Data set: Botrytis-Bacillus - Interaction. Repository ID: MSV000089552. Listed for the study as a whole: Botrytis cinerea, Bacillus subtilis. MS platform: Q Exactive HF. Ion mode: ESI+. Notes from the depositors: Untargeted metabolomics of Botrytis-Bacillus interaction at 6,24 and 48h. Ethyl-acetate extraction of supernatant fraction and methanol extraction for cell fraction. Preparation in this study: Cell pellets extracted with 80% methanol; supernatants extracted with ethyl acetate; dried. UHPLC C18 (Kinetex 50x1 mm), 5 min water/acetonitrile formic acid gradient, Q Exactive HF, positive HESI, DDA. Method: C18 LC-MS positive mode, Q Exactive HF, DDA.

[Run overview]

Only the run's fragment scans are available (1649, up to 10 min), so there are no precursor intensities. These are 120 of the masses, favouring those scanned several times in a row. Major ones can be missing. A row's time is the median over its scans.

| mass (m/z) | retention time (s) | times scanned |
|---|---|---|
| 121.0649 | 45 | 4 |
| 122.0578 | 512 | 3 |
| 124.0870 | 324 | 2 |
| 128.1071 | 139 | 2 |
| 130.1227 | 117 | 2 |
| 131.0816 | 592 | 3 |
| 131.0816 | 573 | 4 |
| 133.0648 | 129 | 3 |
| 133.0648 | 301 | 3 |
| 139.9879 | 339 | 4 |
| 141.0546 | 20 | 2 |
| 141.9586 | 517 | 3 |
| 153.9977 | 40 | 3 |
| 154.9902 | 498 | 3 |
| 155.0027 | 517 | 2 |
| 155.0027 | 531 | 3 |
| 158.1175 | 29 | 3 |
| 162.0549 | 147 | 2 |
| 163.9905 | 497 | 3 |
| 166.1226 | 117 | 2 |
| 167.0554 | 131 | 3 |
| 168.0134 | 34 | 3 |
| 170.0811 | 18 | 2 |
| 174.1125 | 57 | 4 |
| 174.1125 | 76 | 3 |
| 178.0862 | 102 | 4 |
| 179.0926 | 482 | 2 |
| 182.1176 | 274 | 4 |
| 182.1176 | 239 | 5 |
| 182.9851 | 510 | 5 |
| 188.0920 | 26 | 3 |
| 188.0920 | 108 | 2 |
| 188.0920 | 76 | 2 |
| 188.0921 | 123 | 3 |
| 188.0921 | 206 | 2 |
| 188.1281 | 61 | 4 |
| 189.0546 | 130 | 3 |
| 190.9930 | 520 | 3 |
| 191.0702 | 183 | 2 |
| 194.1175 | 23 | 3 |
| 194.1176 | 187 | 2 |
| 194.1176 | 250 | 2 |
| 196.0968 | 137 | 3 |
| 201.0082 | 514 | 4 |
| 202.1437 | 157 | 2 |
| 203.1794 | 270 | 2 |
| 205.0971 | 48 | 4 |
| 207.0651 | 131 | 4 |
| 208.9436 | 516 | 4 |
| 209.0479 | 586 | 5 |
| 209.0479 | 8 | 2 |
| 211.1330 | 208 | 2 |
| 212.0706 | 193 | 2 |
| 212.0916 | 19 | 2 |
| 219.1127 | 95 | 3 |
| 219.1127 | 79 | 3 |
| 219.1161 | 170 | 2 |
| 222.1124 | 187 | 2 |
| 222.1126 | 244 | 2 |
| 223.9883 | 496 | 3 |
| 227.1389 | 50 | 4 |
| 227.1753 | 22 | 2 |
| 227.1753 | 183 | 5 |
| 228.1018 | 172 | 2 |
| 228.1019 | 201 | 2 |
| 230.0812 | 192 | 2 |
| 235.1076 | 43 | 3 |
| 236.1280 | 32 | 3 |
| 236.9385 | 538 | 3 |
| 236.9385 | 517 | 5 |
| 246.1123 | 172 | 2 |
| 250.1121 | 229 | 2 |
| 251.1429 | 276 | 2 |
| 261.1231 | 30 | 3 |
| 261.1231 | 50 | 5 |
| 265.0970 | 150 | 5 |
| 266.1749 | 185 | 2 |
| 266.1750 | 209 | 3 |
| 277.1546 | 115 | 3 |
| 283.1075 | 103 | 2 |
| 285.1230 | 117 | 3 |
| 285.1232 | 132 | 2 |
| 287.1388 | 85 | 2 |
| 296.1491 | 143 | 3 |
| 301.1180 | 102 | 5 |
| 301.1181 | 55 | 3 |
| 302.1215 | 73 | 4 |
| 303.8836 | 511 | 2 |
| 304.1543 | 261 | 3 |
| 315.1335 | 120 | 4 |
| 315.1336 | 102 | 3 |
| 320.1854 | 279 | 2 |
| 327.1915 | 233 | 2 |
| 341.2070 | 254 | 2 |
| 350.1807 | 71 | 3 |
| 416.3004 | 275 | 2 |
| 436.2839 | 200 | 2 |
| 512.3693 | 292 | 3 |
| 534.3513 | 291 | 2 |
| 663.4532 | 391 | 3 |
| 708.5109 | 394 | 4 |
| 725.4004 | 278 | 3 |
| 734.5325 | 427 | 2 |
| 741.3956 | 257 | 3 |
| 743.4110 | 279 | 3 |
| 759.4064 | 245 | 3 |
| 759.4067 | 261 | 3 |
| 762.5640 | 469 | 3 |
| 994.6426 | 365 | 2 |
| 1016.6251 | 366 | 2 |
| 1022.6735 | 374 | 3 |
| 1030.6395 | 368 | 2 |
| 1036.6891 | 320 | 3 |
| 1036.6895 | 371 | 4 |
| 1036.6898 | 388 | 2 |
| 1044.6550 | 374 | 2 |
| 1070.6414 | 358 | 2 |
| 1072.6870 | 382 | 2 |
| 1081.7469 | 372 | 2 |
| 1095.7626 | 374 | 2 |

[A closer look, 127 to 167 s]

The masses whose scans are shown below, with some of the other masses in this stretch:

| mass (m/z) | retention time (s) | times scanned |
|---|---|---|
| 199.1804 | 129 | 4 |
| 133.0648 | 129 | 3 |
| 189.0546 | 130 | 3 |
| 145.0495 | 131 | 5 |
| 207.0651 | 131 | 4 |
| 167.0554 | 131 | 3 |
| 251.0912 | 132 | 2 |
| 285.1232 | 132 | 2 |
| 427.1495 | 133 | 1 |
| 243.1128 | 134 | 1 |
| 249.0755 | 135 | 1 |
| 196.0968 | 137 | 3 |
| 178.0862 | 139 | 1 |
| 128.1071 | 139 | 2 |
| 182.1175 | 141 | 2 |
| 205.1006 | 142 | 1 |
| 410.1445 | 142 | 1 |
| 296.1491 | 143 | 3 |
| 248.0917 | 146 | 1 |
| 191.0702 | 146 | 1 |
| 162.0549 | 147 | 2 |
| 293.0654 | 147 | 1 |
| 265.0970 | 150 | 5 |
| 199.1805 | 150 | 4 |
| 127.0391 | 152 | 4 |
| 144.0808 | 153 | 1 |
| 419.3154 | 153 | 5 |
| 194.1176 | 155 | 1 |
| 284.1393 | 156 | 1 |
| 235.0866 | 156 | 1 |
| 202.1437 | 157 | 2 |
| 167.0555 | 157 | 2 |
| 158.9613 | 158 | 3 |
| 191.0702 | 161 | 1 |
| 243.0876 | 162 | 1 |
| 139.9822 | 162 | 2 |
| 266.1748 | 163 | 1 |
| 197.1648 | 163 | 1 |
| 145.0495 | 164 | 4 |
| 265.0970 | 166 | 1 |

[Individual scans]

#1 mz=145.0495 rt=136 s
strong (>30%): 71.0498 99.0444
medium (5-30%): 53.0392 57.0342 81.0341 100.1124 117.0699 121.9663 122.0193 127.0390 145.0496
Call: The ion is C6H9O4+. Possibly formed in the source. Confidence 1.00.
Peaks:
145.0496 C6H9O4+ (precursor)
127.0390 C6H7O3+ (loss of H2O)
99.0444 C5H7O2+ (loss of CH2O2)
81.0341 C5H5O+ (loss of CH2O2 + H2O)
71.0498 C4H7O+ (loss of C2H2O3)
57.0342 C3H5O+ (loss of C3H4O3)
53.0392 C4H5+ (loss of C2H4O4)

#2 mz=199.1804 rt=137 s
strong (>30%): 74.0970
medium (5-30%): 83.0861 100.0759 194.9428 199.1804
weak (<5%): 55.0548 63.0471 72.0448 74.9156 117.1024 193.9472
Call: C11H23N2O+; most likely C11H22N2O as [M+H]+. No structure assigned. Confidence 0.95. Class: Organic carbonic acids and derivatives.
Possible structures for C11H22N2O [M+H]+ (probability):
3-cyclohexyl-1,1-diethylurea, CCN(CC)C(=O)NC1CCCCC1, p=20%
something else, p=80%
Peaks:
199.1804 C11H23N2O+ (precursor)
100.0759 C5H10NO+ (loss of C6H13N)
83.0861 C6H11+ (loss of C5H12N2O)
74.0970 C4H12N+ (loss of C7H11NO)
72.0448 C3H6NO+ (loss of C8H17N)

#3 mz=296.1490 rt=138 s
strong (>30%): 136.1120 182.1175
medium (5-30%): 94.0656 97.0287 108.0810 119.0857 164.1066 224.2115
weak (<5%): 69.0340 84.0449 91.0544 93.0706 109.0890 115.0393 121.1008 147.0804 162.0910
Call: The ion is C15H22NO5+. Confidence 0.99.
Peaks:
182.1175 C10H16NO2+ (loss of C5H6O3)
164.1066 C10H14NO+ (loss of C5H8O4)
136.1120 C9H14N+ (loss of C6H8O5)
119.0857 C9H11+ (loss of C6H11NO5)
115.0393 C5H7O3+ (loss of C10H15NO2)
108.0810 C7H10N+ (loss of C8H12O5)
97.0287 C5H5O2+ (loss of C10H17NO3)
94.0656 C6H8N+

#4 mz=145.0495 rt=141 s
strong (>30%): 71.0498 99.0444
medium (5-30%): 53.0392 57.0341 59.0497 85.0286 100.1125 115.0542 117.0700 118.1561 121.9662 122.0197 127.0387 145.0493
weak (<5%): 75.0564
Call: The ion is C6H9O4+. Possibly formed in the source. Confidence 1.00.
Peaks:
145.0493 C6H9O4+ (precursor)
127.0387 C6H7O3+ (loss of H2O)
99.0444 C5H7O2+ (loss of CH2O2)
85.0286 C4H5O2+ (loss of C2H4O2)
71.0498 C4H7O+ (loss of C2H2O3)
59.0497 C3H7O+ (loss of C3H2O3)
57.0341 C3H5O+ (loss of C3H4O3)
53.0392 C4H5+ (loss of C2H4O4)

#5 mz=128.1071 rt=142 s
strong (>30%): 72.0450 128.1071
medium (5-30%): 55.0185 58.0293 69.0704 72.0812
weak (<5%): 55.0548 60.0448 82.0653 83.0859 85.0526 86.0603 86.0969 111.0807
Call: The ion is C7H14NO+. Confidence 1.00. Class: Carboxylic acids and derivatives.
Peaks:
128.1071 C7H14NO+ (precursor)
72.0812 C4H10N+ (loss of C3H4O)
72.0450 C3H6NO+ (loss of C4H8)
69.0704 C5H9+ (loss of C2H5NO)
58.0293 C2H4NO+ (loss of C5H10)
55.0185 C3H3O+ (loss of C4H11N)

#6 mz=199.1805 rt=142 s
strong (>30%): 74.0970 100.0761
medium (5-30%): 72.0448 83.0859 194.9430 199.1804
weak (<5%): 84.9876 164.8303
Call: C11H23N2O+; most likely C11H22N2O as [M+H]+. No structure assigned. Confidence 0.95. Class: Organic carbonic acids and derivatives.
Possible structures for C11H22N2O [M+H]+ (probability):
3-cyclohexyl-1,1-diethylurea, CCN(CC)C(=O)NC1CCCCC1, p=20%
something else, p=80%
Peaks:
199.1804 C11H23N2O+ (precursor)
100.0761 C5H10NO+ (loss of C6H13N)
83.0859 C6H11+ (loss of C5H12N2O)
74.0970 C4H12N+ (loss of C7H11NO)
72.0448 C3H6NO+ (loss of C8H17N)

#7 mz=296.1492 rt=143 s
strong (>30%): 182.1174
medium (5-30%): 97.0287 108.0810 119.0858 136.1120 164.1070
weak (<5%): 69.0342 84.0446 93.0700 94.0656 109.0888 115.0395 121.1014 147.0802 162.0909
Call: The ion is C15H22NO5+. Confidence 0.99.
Peaks:
182.1174 C10H16NO2+ (loss of C5H6O3)
164.1070 C10H14NO+ (loss of C5H8O4)
136.1120 C9H14N+ (loss of C6H8O5)
119.0858 C9H11+ (loss of C6H11NO5)
115.0395 C5H7O3+ (loss of C10H15NO2)
108.0810 C7H10N+ (loss of C8H12O5)
97.0287 C5H5O2+ (loss of C10H17NO3)
94.0656 C6H8N+

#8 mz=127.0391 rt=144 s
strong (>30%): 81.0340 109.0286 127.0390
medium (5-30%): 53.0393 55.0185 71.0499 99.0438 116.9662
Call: The ion is C6H7O3+. Confidence 1.00.
Peaks:
127.0390 C6H7O3+ (precursor)
109.0286 C6H5O2+ (loss of H2O)
99.0438 C5H7O2+ (loss of CO)
81.0340 C5H5O+ (loss of CH2O2)
71.0499 C4H7O+ (loss of C2O2)
55.0185 C3H3O+ (loss of C3H4O2)
53.0393 C4H5+ (loss of C2H2O3)

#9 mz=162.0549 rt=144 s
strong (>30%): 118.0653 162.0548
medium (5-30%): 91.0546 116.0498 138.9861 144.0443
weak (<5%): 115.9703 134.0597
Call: Neutral formula C9H7NO2 ([M+H]+); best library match Indole-3-carboxylic acid, SMILES O=C(O)c1c[nH]c2ccccc12. No standard was run, so an isomer is possible. Class: Organoheterocyclic compounds > Indoles and derivatives.
Peaks:
162.0548 C9H8NO2+ (precursor)
144.0443 C9H6NO+ (loss of H2O)
134.0597 C8H8NO+ (loss of CO)
118.0653 C8H8N+ (loss of CO2)
116.0498 C8H6N+ (loss of CH2O2)
91.0546 C7H7+ (loss of C2HNO2)

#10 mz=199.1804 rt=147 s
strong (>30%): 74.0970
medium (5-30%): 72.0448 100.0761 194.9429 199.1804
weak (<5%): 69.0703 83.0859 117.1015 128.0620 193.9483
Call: C11H23N2O+; most likely C11H22N2O as [M+H]+. No structure assigned. Confidence 0.95. Class: Organic carbonic acids and derivatives.
Possible structures for C11H22N2O [M+H]+ (probability):
3-cyclohexyl-1,1-diethylurea, CCN(CC)C(=O)NC1CCCCC1, p=20%
something else, p=80%
Peaks:
199.1804 C11H23N2O+ (precursor)
100.0761 C5H10NO+ (loss of C6H13N)
83.0859 C6H11+ (loss of C5H12N2O)
74.0970 C4H12N+ (loss of C7H11NO)
72.0448 C3H6NO+ (loss of C8H17N)

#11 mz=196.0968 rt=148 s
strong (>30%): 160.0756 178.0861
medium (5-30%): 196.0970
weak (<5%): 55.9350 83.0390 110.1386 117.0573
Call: C10H14NO3+; most likely C10H13NO3 as [M+H]+. No structure assigned. Confidence 0.95.
Possible structures for C10H13NO3 [M+H]+ (probability):
3-amino-4-hydroxy-2-propylbenzoic acid, CCCc1c(C(=O)O)ccc(O)c1N, p=9%
N-methyl-4,6,7-trihydroxy-1,2,3,4-tetrahydroisoquinoline, CN1Cc2cc(O)c(O)cc2C(O)C1, p=5%
something else, p=86%
Peaks:
196.0970 C10H14NO3+ (precursor)
178.0861 C10H12NO2+ (loss of H2O)
160.0756 C10H10NO+ (loss of 2 H2O)

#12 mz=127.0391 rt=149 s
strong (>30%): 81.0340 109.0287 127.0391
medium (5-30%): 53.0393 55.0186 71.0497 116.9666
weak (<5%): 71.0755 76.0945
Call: The ion is C6H7O3+. Confidence 1.00.
Peaks:
127.0391 C6H7O3+ (precursor)
109.0287 C6H5O2+ (loss of H2O)
81.0340 C5H5O+ (loss of CH2O2)
71.0497 C4H7O+ (loss of C2O2)
55.0186 C3H3O+ (loss of C3H4O2)
53.0393 C4H5+ (loss of C2H2O3)

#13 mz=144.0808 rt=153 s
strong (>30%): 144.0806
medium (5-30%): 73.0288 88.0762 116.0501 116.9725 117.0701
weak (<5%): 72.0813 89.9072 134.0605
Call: The ion is C10H10N+.

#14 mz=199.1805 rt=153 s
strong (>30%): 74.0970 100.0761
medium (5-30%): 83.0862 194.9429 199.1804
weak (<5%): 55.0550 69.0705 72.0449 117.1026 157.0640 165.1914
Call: C11H23N2O+; most likely C11H22N2O as [M+H]+. No structure assigned. Confidence 0.96. Class: Organic carbonic acids and derivatives.
Possible structures for C11H22N2O [M+H]+ (probability):
3-cyclohexyl-1,1-diethylurea, CCN(CC)C(=O)NC1CCCCC1, p=20%
something else, p=80%
Peaks:
199.1804 C11H23N2O+ (precursor)
100.0761 C5H10NO+ (loss of C6H13N)
83.0862 C6H11+ (loss of C5H12N2O)
74.0970 C4H12N+ (loss of C7H11NO)

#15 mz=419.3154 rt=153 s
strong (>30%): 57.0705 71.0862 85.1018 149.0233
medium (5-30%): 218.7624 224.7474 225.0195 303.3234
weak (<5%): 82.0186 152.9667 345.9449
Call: C26H43O4+; most likely C26H42O4 as [M+H]+. No structure assigned. Confidence 0.97. Class: Benzene and substituted derivatives.
Peaks:
149.0233 C8H5O3+
85.1018 C6H13+
71.0862 C5H11+
57.0705 C4H9+

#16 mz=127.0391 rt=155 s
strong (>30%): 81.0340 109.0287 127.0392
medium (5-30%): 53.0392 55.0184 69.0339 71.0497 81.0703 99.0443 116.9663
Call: The ion is C6H7O3+. Confidence 1.00.
Peaks:
127.0392 C6H7O3+ (precursor)
109.0287 C6H5O2+ (loss of H2O)
99.0443 C5H7O2+ (loss of CO)
81.0340 C5H5O+ (loss of CH2O2)
71.0497 C4H7O+ (loss of C2O2)
69.0339 C4H5O+ (loss of C2H2O2)
55.0184 C3H3O+ (loss of C3H4O2)
53.0392 C4H5+ (loss of C2H2O3)

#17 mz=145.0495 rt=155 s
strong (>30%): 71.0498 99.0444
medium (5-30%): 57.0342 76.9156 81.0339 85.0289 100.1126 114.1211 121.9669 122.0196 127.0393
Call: The ion is C6H9O4+. Possibly formed in the source. Confidence 1.00.
Peaks:
127.0393 C6H7O3+ (loss of H2O)
99.0444 C5H7O2+ (loss of CH2O2)
85.0289 C4H5O2+ (loss of C2H4O2)
81.0339 C5H5O+ (loss of CH2O2 + H2O)
71.0498 C4H7O+ (loss of C2H2O3)
57.0342 C3H5O+ (loss of C3H4O3)

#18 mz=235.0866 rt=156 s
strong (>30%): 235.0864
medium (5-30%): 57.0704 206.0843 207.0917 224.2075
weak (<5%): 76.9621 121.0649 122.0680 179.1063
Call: Best ion formula, uncertain: C15H11N2O+.

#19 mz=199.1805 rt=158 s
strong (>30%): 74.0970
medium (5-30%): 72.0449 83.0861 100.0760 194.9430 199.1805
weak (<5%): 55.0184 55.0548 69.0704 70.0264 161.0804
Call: C11H23N2O+; most likely C11H22N2O as [M+H]+. No structure assigned. Confidence 0.96. Class: Organic carbonic acids and derivatives.
Possible structures for C11H22N2O [M+H]+ (probability):
3-cyclohexyl-1,1-diethylurea, CCN(CC)C(=O)NC1CCCCC1, p=20%
something else, p=80%
Peaks:
199.1805 C11H23N2O+ (precursor)
100.0760 C5H10NO+ (loss of C6H13N)
83.0861 C6H11+ (loss of C5H12N2O)
74.0970 C4H12N+ (loss of C7H11NO)
72.0449 C3H6NO+ (loss of C8H17N)

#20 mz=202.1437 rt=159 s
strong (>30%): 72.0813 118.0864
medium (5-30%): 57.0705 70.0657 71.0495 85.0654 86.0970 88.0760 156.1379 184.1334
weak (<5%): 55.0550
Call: The ion is C10H20NO3+. Confidence 1.00. Class: Carboxylic acids and derivatives.
Peaks:
184.1334 C10H18NO2+ (loss of H2O)
156.1379 C9H18NO+ (loss of CH2O2)
118.0864 C5H12NO2+ (loss of C5H8O)
88.0760 C4H10NO+ (loss of C6H10O2)
86.0970 C5H12N+ (loss of C5H8O3)
85.0654 C5H9O+ (loss of C5H11NO2)
72.0813 C4H10N+ (loss of C6H10O3)
71.0495 C4H7O+ (loss of C6H13NO2)
70.0657 C4H8N+ (loss of C6H12O3)
57.0705 C4H9+ (loss of C6H11NO3)

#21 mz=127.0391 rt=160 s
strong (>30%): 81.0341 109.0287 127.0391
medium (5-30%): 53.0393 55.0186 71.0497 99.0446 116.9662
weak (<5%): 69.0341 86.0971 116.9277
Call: The ion is C6H7O3+. Confidence 1.00.
Peaks:
127.0391 C6H7O3+ (precursor)
109.0287 C6H5O2+ (loss of H2O)
99.0446 C5H7O2+ (loss of CO)
81.0341 C5H5O+ (loss of CH2O2)
71.0497 C4H7O+ (loss of C2O2)
69.0341 C4H5O+ (loss of C2H2O2)
55.0186 C3H3O+ (loss of C3H4O2)
53.0393 C4H5+ (loss of C2H2O3)

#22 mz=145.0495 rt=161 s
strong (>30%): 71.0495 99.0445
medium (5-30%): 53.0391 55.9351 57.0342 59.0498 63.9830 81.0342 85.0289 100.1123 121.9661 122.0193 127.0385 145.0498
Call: The ion is C6H9O4+. Possibly formed in the source. Confidence 1.00.
Peaks:
145.0498 C6H9O4+ (precursor)
127.0385 C6H7O3+ (loss of H2O)
99.0445 C5H7O2+ (loss of CH2O2)
85.0289 C4H5O2+ (loss of C2H4O2)
81.0342 C5H5O+ (loss of CH2O2 + H2O)
71.0495 C4H7O+ (loss of C2H2O3)
59.0498 C3H7O+ (loss of C3H2O3)
57.0342 C3H5O+ (loss of C3H4O3)
53.0391 C4H5+ (loss of C2H4O4)

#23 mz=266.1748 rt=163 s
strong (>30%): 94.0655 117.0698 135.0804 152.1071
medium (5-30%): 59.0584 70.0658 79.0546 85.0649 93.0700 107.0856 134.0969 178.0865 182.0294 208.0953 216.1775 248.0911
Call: The ion is C15H24NO3+. Confidence 1.00.
Peaks:
178.0865 C10H12NO2+ (loss of C5H12O)
152.1071 C9H14NO+ (loss of C6H10O2)
135.0804 C9H11O+ (loss of C6H13NO2)
134.0969 C9H12N+ (loss of C6H12O3)
117.0698 C9H9+ (loss of C6H15NO3)
107.0856 C8H11+ (loss of C7H13NO3)
94.0655 C6H8N+ (loss of C9H16O3)
93.0700 C7H9+ (loss of C8H15NO3)
85.0649 C5H9O+ (loss of C10H15NO2)
79.0546 C6H7+ (loss of C9H17NO3)
70.0658 C4H8N+ (loss of C11H16O3)

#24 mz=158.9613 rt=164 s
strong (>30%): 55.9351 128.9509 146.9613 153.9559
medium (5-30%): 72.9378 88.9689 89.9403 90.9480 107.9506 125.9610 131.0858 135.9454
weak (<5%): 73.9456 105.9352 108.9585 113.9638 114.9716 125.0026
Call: Reads as salt cluster ion. Confidence 0.80.

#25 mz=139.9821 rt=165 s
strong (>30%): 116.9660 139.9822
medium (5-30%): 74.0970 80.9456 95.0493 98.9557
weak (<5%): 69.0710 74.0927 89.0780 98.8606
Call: Reads as inorganic or metal-containing ion. Confidence 0.80.

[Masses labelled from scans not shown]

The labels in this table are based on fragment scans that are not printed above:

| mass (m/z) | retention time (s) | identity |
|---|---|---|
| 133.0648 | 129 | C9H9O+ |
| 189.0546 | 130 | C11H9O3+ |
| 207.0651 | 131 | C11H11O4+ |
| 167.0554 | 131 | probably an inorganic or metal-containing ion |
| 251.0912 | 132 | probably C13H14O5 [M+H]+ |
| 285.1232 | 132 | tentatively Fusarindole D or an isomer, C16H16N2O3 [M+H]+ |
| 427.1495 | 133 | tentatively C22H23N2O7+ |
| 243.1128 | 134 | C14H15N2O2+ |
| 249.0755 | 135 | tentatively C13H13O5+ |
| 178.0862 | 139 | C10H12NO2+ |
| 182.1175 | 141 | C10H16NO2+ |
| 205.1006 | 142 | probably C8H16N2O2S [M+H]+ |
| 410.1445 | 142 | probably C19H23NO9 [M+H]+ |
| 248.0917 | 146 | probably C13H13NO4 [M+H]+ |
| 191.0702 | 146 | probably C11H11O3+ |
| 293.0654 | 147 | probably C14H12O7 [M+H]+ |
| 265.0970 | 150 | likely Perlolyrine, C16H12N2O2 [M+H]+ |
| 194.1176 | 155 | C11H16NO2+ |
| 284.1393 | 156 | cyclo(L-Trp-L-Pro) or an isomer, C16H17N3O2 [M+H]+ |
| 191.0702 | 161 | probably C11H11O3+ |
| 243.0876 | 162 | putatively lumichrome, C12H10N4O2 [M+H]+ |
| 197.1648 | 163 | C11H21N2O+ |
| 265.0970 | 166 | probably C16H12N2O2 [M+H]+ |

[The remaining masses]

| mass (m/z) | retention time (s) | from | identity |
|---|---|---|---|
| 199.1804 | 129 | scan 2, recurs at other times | probably C11H22N2O [M+H]+ (perhaps background, or a peak's tail) |
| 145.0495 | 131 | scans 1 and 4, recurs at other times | C6H9O4+ (perhaps background, or a peak's tail) |
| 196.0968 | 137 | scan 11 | probably C10H13NO3 [M+H]+ |
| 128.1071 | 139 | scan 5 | C7H14NO+ |
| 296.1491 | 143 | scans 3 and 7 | C15H22NO5+ |
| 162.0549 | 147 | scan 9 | putatively Indole-3-carboxylic acid, C9H7NO2 [M+H]+ |
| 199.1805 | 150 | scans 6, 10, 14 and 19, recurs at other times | probably C11H22N2O [M+H]+ (perhaps background, or a peak's tail) |
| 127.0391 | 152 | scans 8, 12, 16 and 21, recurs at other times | C6H7O3+ (perhaps background, or a peak's tail) |
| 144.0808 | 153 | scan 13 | probably C10H10N+ |
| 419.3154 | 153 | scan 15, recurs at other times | probably C26H42O4 [M+H]+ (perhaps background, or a peak's tail) |
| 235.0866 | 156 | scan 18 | tentatively C15H11N2O+ |
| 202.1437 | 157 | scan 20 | C10H20NO3+ |
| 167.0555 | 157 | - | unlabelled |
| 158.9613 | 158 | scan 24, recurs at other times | probably a salt cluster ion (perhaps background, or a peak's tail) |
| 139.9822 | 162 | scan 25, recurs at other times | probably an inorganic or metal-containing ion (perhaps background, or a peak's tail) |
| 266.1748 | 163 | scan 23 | C15H24NO3+ |
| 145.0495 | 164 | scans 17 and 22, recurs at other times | C6H9O4+ (perhaps background, or a peak's tail) |